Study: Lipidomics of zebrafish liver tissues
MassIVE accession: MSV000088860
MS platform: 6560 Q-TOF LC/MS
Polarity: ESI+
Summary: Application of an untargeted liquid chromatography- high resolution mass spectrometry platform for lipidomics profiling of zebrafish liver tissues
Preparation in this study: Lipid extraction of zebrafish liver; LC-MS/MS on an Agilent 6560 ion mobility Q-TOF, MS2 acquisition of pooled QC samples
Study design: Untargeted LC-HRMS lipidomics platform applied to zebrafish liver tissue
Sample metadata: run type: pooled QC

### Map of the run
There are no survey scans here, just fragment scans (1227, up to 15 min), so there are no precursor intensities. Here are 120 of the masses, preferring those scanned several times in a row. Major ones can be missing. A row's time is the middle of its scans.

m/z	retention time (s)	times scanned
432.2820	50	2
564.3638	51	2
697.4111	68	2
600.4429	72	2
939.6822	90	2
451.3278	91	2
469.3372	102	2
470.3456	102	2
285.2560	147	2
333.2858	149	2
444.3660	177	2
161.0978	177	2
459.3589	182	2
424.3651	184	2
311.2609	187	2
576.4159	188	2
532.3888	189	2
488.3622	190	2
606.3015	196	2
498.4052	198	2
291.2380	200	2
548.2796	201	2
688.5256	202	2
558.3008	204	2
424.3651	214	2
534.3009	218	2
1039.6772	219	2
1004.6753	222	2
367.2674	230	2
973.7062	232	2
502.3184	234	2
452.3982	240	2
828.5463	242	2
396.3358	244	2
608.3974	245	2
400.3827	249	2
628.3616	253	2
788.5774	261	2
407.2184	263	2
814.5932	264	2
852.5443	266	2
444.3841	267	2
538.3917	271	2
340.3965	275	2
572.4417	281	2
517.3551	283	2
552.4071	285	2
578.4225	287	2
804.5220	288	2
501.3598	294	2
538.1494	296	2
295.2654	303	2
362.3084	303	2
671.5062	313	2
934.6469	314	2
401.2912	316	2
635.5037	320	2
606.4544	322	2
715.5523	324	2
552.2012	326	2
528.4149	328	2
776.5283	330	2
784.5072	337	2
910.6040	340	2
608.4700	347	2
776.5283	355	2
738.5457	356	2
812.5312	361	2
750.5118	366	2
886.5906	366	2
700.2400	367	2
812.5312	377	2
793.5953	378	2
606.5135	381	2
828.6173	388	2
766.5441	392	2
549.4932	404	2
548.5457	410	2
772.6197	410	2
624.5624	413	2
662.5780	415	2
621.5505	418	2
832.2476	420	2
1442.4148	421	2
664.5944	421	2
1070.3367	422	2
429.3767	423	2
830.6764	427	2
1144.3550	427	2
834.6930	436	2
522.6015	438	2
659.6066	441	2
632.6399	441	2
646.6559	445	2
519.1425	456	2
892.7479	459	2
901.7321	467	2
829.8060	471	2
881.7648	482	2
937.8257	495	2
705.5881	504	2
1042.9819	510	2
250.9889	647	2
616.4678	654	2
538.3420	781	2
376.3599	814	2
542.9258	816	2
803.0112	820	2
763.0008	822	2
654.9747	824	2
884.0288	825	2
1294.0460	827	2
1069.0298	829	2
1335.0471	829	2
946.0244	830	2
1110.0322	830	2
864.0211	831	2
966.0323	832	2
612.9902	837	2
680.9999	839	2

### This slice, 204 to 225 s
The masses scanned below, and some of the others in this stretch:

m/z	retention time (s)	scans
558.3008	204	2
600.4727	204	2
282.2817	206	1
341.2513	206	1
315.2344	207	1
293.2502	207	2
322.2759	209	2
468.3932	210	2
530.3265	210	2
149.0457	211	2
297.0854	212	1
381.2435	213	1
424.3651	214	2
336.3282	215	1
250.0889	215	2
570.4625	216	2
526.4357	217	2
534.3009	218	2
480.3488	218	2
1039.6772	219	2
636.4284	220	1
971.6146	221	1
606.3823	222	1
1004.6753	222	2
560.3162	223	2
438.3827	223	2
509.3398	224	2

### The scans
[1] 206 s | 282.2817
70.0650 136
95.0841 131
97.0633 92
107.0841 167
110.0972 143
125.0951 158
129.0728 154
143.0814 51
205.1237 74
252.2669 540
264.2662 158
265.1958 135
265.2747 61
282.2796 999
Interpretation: Ion formula C18H36NO+; adduct and structure open. A better scan would help confirm this.
Peak formulas, by exact mass:
  70.0650 = C4H8N+
  110.0972 = C7H12N+
  125.0951 = C8H13O+
  252.2669 = C17H34N+
  282.2796 = precursor

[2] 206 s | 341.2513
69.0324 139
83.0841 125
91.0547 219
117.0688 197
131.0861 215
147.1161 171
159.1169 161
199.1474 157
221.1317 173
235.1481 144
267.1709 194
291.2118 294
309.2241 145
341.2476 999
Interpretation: Ion formula probably C23H33O2+.
Peak formulas, by exact mass:
  69.0324 = C4H5O+
  91.0547 = C7H7+
  117.0688 = C9H9+
  131.0861 = C10H11+
  147.1161 = C11H15+
  159.1169 = C12H15+
  199.1474 = C15H19+
  291.2118 = C22H27+
  341.2476 = precursor

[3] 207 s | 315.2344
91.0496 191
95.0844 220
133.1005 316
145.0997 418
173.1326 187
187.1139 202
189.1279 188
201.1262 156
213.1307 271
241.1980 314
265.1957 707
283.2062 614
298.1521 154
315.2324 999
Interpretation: Ion formula C21H31O2+; adduct and structure open.
Peak formulas, by exact mass:
  95.0844 = C7H11+
  133.1005 = C10H13+
  173.1326 = C13H17+
  189.1279 = C13H17O+
  201.1262 = C14H17O+
  265.1957 = C20H25+
  283.2062 = C20H27O+
  315.2324 = precursor

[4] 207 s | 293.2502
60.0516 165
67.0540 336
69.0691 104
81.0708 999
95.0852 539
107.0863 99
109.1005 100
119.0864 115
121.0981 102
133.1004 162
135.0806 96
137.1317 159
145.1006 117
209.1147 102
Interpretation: Ion formula probably C19H33O2+.
Peak formulas, by exact mass:
  67.0540 = C5H7+
  69.0691 = C5H9+
  81.0708 = C6H9+
  95.0852 = C7H11+
  107.0863 = C8H11+
  109.1005 = C8H13+
  119.0864 = C9H11+
  133.1004 = C10H13+
  135.0806 = C9H11O+
  137.1317 = C10H17+
  145.1006 = C11H13+

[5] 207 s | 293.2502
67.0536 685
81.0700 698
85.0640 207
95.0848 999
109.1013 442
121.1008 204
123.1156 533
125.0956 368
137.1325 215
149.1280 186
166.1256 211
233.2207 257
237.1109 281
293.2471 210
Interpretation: Tentatively the lipid FA 18:3 methyl ester (C19H32O2, [M+H]+).
Peak formulas, by exact mass:
  67.0536 = C5H7+
  81.0700 = C6H9+
  85.0640 = C5H9O+
  95.0848 = C7H11+
  109.1013 = C8H13+
  121.1008 = C9H13+
  123.1156 = C9H15+
  125.0956 = C8H13O+
  137.1325 = C10H17+
  293.2471 = precursor

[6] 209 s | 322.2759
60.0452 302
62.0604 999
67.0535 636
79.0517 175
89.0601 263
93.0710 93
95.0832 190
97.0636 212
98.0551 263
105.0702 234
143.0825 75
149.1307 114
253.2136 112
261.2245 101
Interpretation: N-acylethanolamine; NAE 18:3; C20H35NO2; [M+H]+.
Peak formulas, by exact mass:
  60.0452 = C2H6NO+
  62.0604 = C2H8NO+
  67.0535 = C5H7+
  105.0702 = C8H9+

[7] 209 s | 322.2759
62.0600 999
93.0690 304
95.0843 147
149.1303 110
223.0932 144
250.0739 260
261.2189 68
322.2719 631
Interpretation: Level 3: NAE 18:3 | C20H35NO2 | [M+H]+.
Peak formulas, by exact mass:
  62.0600 = C2H8NO+
  93.0690 = C7H9+
  95.0843 = C7H11+
  322.2719 = precursor

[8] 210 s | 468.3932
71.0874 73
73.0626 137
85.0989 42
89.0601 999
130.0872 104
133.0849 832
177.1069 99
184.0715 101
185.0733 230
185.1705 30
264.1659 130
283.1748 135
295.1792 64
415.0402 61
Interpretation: Likely formula C24H50O7 ([M+NH4]+, ion C24H54NO7+). Class: Organooxygen compounds. A better scan would help confirm this.
Peak formulas, by exact mass:
  283.1748 = C12H27O7+
Chance of each structure for C24H50O7 [M+NH4]+:
  Hexaethylene glycol monododecyl ether, CCCCCCCCCCCCOCCOCCOCCOCCOCCOCCO, p=41%
  CCCCCCCCCCC(C)OCCOCCOCCOCCOCCOCCO (in silico), p=4%
  CCCCCCCC(CCCC)OCCOCCOCCOCCOCCOCCO, p=3%
  none of these, p=52%

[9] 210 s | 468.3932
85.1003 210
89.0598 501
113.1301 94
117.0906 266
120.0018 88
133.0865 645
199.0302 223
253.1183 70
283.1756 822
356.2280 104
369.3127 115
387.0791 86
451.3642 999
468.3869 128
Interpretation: Likely formula C24H50O7 ([M+NH4]+, ion C24H54NO7+). Class: Organooxygen compounds.
Peak formulas, by exact mass:
  85.1003 = C6H13+
  117.0906 = C6H13O2+
  283.1756 = C12H27O7+
  451.3642 = C24H51O7+
  468.3869 = precursor
Chance of each structure for C24H50O7 [M+NH4]+:
  Hexaethylene glycol monododecyl ether, CCCCCCCCCCCCOCCOCCOCCOCCOCCOCCO, p=25%
  CCCCCCCCCCC(C)OCCOCCOCCOCCOCCOCCO (in silico), p=4%
  CCCCCCCC(CCCC)OCCOCCOCCOCCOCCOCCO, p=3%
  none of these, p=68%

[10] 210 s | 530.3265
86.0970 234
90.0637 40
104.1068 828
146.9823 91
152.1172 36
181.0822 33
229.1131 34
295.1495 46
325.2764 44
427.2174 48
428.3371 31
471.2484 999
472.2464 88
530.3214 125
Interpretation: Tentatively the lipid LPC 17:1 (C25H50NO7P, [M+Na]+).
Peak formulas, by exact mass:
  86.0970 = C5H12N+
  104.1068 = C5H14NO+
  146.9823 = C2H5NaO4P+
  471.2484 = C22H41NaO7P+
  530.3214 = precursor

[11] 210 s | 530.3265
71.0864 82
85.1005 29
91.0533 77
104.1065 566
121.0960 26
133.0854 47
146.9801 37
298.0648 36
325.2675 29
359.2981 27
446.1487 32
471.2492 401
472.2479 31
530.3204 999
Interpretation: Probably LPC 17:1, C25H50NO7P, as [M+Na]+.
Peak formulas, by exact mass:
  71.0864 = C5H11+
  85.1005 = C6H13+
  91.0533 = C7H7+
  104.1065 = C5H14NO+
  471.2492 = C22H41NaO7P+
  530.3204 = precursor

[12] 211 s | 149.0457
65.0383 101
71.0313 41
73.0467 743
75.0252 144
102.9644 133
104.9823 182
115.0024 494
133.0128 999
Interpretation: Ion formula probably C5H9O5+. A better scan would help confirm this.
Peak formulas, by exact mass:
  104.9823 = C2HO5+
  115.0024 = C4H3O4+
  133.0128 = C4H5O5+

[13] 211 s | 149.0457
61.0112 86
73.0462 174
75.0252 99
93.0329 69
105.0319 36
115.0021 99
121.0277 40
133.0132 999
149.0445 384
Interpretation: Ion formula probably C5H9O5+.
Peak formulas, by exact mass:
  115.0021 = C4H3O4+
  133.0132 = C4H5O5+
  149.0445 = precursor

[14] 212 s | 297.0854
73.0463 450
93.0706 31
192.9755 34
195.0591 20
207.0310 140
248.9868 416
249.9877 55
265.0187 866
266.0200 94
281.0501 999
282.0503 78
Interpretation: Likely siloxane background ion.

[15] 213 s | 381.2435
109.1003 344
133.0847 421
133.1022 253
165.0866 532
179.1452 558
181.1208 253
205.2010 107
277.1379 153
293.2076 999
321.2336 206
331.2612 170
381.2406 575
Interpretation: Ion formula probably C23H34NaO3+. This ion alone may not settle the call.

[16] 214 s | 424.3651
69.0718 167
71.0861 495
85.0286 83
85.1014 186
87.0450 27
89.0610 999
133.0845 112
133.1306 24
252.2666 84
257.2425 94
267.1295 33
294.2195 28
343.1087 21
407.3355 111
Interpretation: Ion formula C22H50NO6+; adduct and structure open. A better scan would help confirm this.

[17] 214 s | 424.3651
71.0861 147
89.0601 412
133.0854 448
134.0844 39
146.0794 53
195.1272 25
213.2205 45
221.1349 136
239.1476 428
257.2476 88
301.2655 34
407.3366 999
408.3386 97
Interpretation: [M+NH4]+ of C22H46O6; probably Laureth-5, CCCCCCCCCCCCOCCOCCOCCOCCOCCO or a near isomer. Class: Organooxygen compounds.
Peak formulas, by exact mass:
  71.0861 = C5H11+
  213.2205 = C14H29O+
  239.1476 = C10H23O6+
  407.3366 = C22H47O6+

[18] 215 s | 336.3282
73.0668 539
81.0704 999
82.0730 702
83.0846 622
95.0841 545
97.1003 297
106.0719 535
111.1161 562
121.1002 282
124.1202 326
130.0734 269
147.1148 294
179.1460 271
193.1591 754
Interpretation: Tentatively the lipid FA 22:2 amide (C22H41NO, [M+H]+).

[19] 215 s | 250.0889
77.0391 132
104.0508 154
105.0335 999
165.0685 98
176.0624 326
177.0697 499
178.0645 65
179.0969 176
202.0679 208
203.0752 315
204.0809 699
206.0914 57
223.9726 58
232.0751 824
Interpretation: Tentatively 2-Cyano-3,3-diphenylacrylic acid, N#CC(C(=O)O)=C(c1ccccc1)c1ccccc1 (C16H11NO2, [M+H]+).
Peak formulas, by exact mass:
  77.0391 = C6H5+
  105.0335 = C7H5O+
  176.0624 = C14H8+•
  177.0697 = C14H9+
  204.0809 = C15H10N+
  232.0751 = C16H10NO+
Chance of each structure for C16H11NO2 [M+H]+:
  2-Cyano-3,3-diphenylacrylic acid, N#CC(C(=O)O)=C(c1ccccc1)c1ccccc1, p=64%
  none of these, p=36%

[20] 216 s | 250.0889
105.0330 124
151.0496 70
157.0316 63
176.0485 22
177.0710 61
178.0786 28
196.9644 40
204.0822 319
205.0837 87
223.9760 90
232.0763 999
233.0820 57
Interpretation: Likely formula C16H11NO2 ([M+H]+, ion C16H12NO2+). A better scan would help confirm this.
Peak formulas, by exact mass:
  105.0330 = C7H5O+
  232.0763 = C16H10NO+

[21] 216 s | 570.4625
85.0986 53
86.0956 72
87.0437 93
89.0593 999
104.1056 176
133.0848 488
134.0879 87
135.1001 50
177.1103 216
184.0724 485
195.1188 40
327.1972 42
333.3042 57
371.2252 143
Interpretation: Low-mass fragments fit 89.0593 C4H9O2+, 87.0437 C4H7O2+, 86.0956 C5H12N+. Formula: undetermined. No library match.

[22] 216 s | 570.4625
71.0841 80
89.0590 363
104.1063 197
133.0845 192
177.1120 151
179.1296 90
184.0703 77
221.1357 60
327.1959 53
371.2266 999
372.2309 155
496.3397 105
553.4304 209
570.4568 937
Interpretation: Likely formula C29H60O9 ([M+NH4]+, ion C29H64NO9+).
Peak formulas, by exact mass:
  89.0590 = C4H9O2+
  177.1120 = C8H17O4+
  371.2266 = C16H35O9+
  553.4304 = C29H61O9+
  570.4568 = precursor
Chance of each structure for C29H60O9 [M+NH4]+:
  CCCCCCCCCCCC(C)OCCOCCOCCOCCOCCOCCOCCOCCO, p=23%
  CCCCCCCCCCCCCOCCOCCOCCOCCOCCOCCOCCOCCO, p=6%
  CCCCCCC(CCCCCC)OCCOCCOCCOCCOCCOCCOCCOCCO (in silico), p=3%
  none of these, p=68%

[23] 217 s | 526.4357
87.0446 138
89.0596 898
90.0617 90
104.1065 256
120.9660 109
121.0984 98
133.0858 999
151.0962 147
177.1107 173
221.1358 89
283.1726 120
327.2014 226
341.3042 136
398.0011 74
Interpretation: Ion formula C27H60NO8+; adduct and structure open. Class: Organooxygen compounds.
Peak formulas, by exact mass:
  87.0446 = C4H7O2+
  151.0962 = C6H15O4+
  327.2014 = C14H31O8+

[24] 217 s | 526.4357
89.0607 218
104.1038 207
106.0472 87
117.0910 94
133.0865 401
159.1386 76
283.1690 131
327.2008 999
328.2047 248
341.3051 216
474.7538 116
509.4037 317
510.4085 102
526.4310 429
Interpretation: Ion formula probably C27H60NO8+. Class: Organooxygen compounds.
Peak formulas, by exact mass:
  117.0910 = C6H13O2+
  159.1386 = C9H19O2+
  327.2008 = C14H31O8+
  509.4037 = C27H57O8+
  526.4310 = precursor
Chance of each structure for C27H56O8 [M+NH4]+:
  CCCCCCCCCCCCCOCCOCCOCCOCCOCCOCCOCCO, p=7%
  CC(C)CCCCCCCCCCOCCOCCOCCOCCOCCOCCOCCO, p=4%
  none of these, p=89%

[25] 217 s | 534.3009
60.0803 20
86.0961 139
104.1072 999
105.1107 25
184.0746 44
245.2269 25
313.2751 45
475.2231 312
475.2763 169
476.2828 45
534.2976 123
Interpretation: Probably LPC 16:0, C24H50NO7P, as [M+K]+.
Peak formulas, by exact mass:
  86.0961 = C5H12N+
  104.1072 = C5H14NO+
  313.2751 = C19H37O3+
  475.2231 = C21H41KO7P+
  534.2976 = precursor

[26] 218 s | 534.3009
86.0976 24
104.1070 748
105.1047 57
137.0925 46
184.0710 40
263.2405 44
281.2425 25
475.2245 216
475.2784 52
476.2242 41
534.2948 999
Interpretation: Tentatively the lipid LPC 16:0 (C24H50NO7P, [M+K]+). A better scan would help confirm this.
Peak formulas, by exact mass:
  104.1070 = C5H14NO+
  475.2245 = C21H41KO7P+
  534.2948 = precursor

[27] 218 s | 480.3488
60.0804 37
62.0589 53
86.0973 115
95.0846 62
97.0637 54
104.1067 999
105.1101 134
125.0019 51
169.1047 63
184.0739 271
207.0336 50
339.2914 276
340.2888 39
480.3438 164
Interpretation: Likely formula C24H50NO6P ([M+H]+, ion C24H51NO6P+). Class: Glycerophospholipids.
Peak formulas, by exact mass:
  62.0589 = C2H8NO+
  86.0973 = C5H12N+
  95.0846 = C7H11+
  97.0637 = C6H9O+
  104.1067 = C5H14NO+
  184.0739 = C5H15NO4P+
  480.3438 = precursor

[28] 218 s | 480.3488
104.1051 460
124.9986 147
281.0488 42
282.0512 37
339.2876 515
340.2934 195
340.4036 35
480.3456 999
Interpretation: Ion formula C24H51NO6P+; adduct and structure open. Class: Glycerophospholipids.
Peak formulas, by exact mass:
  124.9986 = C2H6O4P+
  339.2876 = C21H39O3+
  480.3456 = precursor

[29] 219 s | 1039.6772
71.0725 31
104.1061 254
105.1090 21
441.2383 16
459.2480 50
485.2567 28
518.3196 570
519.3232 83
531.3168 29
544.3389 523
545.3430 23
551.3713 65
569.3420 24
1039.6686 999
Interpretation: Probably LPC 18:2, C26H50NO7P, as [2M+H]+. This ion alone may not settle the call.
Peak formulas, by exact mass:
  104.1061 = C5H14NO+
  1039.6686 = precursor

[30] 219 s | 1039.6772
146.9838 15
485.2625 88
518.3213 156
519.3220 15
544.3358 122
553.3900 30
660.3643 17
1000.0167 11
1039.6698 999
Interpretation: Tentatively the lipid LPC 18:2 (C26H50NO7P, [2M+H]+). This ion alone may not settle the call.
Peak formulas, by exact mass:
  146.9838 = C4H4O4P+
  660.3643 = C29H60NO11P2+
  1039.6698 = precursor

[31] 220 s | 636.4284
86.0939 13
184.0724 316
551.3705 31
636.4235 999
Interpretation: Likely formula C32H62NO9P ([M+H]+, ion C32H63NO9P+). Class: Glycerophospholipids.
Peak formulas, by exact mass:
  184.0724 = C5H15NO4P+
  551.3705 = C28H56O8P+
  636.4235 = precursor

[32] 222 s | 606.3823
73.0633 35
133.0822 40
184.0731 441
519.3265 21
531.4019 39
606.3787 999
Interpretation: Likely formula C30H56NO9P ([M+H]+, ion C30H57NO9P+). Class: Glycerophospholipids.
Peak formulas, by exact mass:
  184.0731 = C5H15NO4P+
  606.3787 = precursor

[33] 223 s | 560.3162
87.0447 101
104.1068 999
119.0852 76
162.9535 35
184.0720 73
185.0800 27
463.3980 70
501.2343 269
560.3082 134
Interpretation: Probably LPC 18:1, C26H52NO7P, as [M+K]+. This ion alone may not settle the call.
Peak formulas, by exact mass:
  87.0447 = C4H7O2+
  104.1068 = C5H14NO+
  119.0852 = C9H11+
  501.2343 = C23H43KO7P+
  560.3082 = precursor

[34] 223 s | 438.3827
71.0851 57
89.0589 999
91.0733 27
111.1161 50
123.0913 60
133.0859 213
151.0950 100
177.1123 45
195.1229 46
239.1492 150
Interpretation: Likely formula C23H48O6 ([M+NH4]+, ion C23H52NO6+). Class: Organooxygen compounds.
Peak formulas, by exact mass:
  71.0851 = C5H11+
  111.1161 = C8H15+
  195.1229 = C8H19O5+
  239.1492 = C10H23O6+
Chance of each structure for C23H48O6 [M+NH4]+:
  2-[2-[2-[2-(2-tridecoxyethoxy)ethoxy]ethoxy]ethoxy]ethanol, CCCCCCCCCCCCCOCCOCCOCCOCCOCCO, p=13%
  CCCCCCCCCCCC(C)OCCOCCOCCOCCOCCO (in silico), p=8%
  CCCCCCCC(CCCCC)OCCOCCOCCOCCOCCO, p=3%
  none of these, p=76%

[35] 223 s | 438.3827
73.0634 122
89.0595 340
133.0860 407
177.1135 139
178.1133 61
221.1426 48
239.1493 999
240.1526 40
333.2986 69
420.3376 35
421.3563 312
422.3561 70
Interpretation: Likely formula C23H48O6 ([M+NH4]+, ion C23H52NO6+). Class: Organooxygen compounds.
Peak formulas, by exact mass:
  239.1493 = C10H23O6+
  333.2986 = C19H41O4+

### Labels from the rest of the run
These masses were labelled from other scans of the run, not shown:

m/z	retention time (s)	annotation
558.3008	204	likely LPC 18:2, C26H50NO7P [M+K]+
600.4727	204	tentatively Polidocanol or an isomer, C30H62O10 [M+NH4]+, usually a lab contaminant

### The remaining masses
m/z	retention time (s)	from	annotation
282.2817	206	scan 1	probably C18H36NO+
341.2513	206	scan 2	tentatively C23H33O2+
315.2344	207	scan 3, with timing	C21H31O2+, though it may just be [M+Na]+ of the molecule that gives 293.2502 (tentatively FA 18:3 methyl ester)
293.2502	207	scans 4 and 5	tentatively FA 18:3 methyl ester, C19H32O2 [M+H]+
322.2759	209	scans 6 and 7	NAE 18:3, C20H35NO2 [M+H]+
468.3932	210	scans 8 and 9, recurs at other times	probably C24H50O7 [M+NH4]+ (perhaps background, or a peak's tail)
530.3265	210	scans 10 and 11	likely LPC 17:1, C25H50NO7P [M+Na]+, often an added standard
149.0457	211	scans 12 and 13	tentatively C5H9O5+
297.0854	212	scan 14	probably a siloxane background ion
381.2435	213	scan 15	tentatively C23H34NaO3+
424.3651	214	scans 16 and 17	likely Laureth-5 or an isomer, C22H46O6 [M+NH4]+, usually a lab contaminant
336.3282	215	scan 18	tentatively FA 22:2 amide, C22H41NO [M+H]+, usually a lab contaminant
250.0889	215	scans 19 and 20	tentatively 2-Cyano-3,3-diphenylacrylic acid, C16H11NO2 [M+H]+
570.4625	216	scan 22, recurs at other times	probably C29H60O9 [M+NH4]+ (perhaps background, or a peak's tail)
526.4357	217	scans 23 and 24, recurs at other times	C27H60NO8+ (perhaps background, or a peak's tail)
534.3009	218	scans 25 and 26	likely LPC 16:0, C24H50NO7P [M+K]+
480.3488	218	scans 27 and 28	probably C24H50NO6P [M+H]+
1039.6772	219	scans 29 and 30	likely LPC 18:2, C26H50NO7P [2M+H]+
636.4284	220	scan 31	probably C32H62NO9P [M+H]+
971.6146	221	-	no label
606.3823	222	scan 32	probably C30H56NO9P [M+H]+
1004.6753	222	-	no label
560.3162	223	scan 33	likely LPC 18:1, C26H52NO7P [M+K]+
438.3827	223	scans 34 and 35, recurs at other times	probably C23H48O6 [M+NH4]+ (perhaps background, or a peak's tail)
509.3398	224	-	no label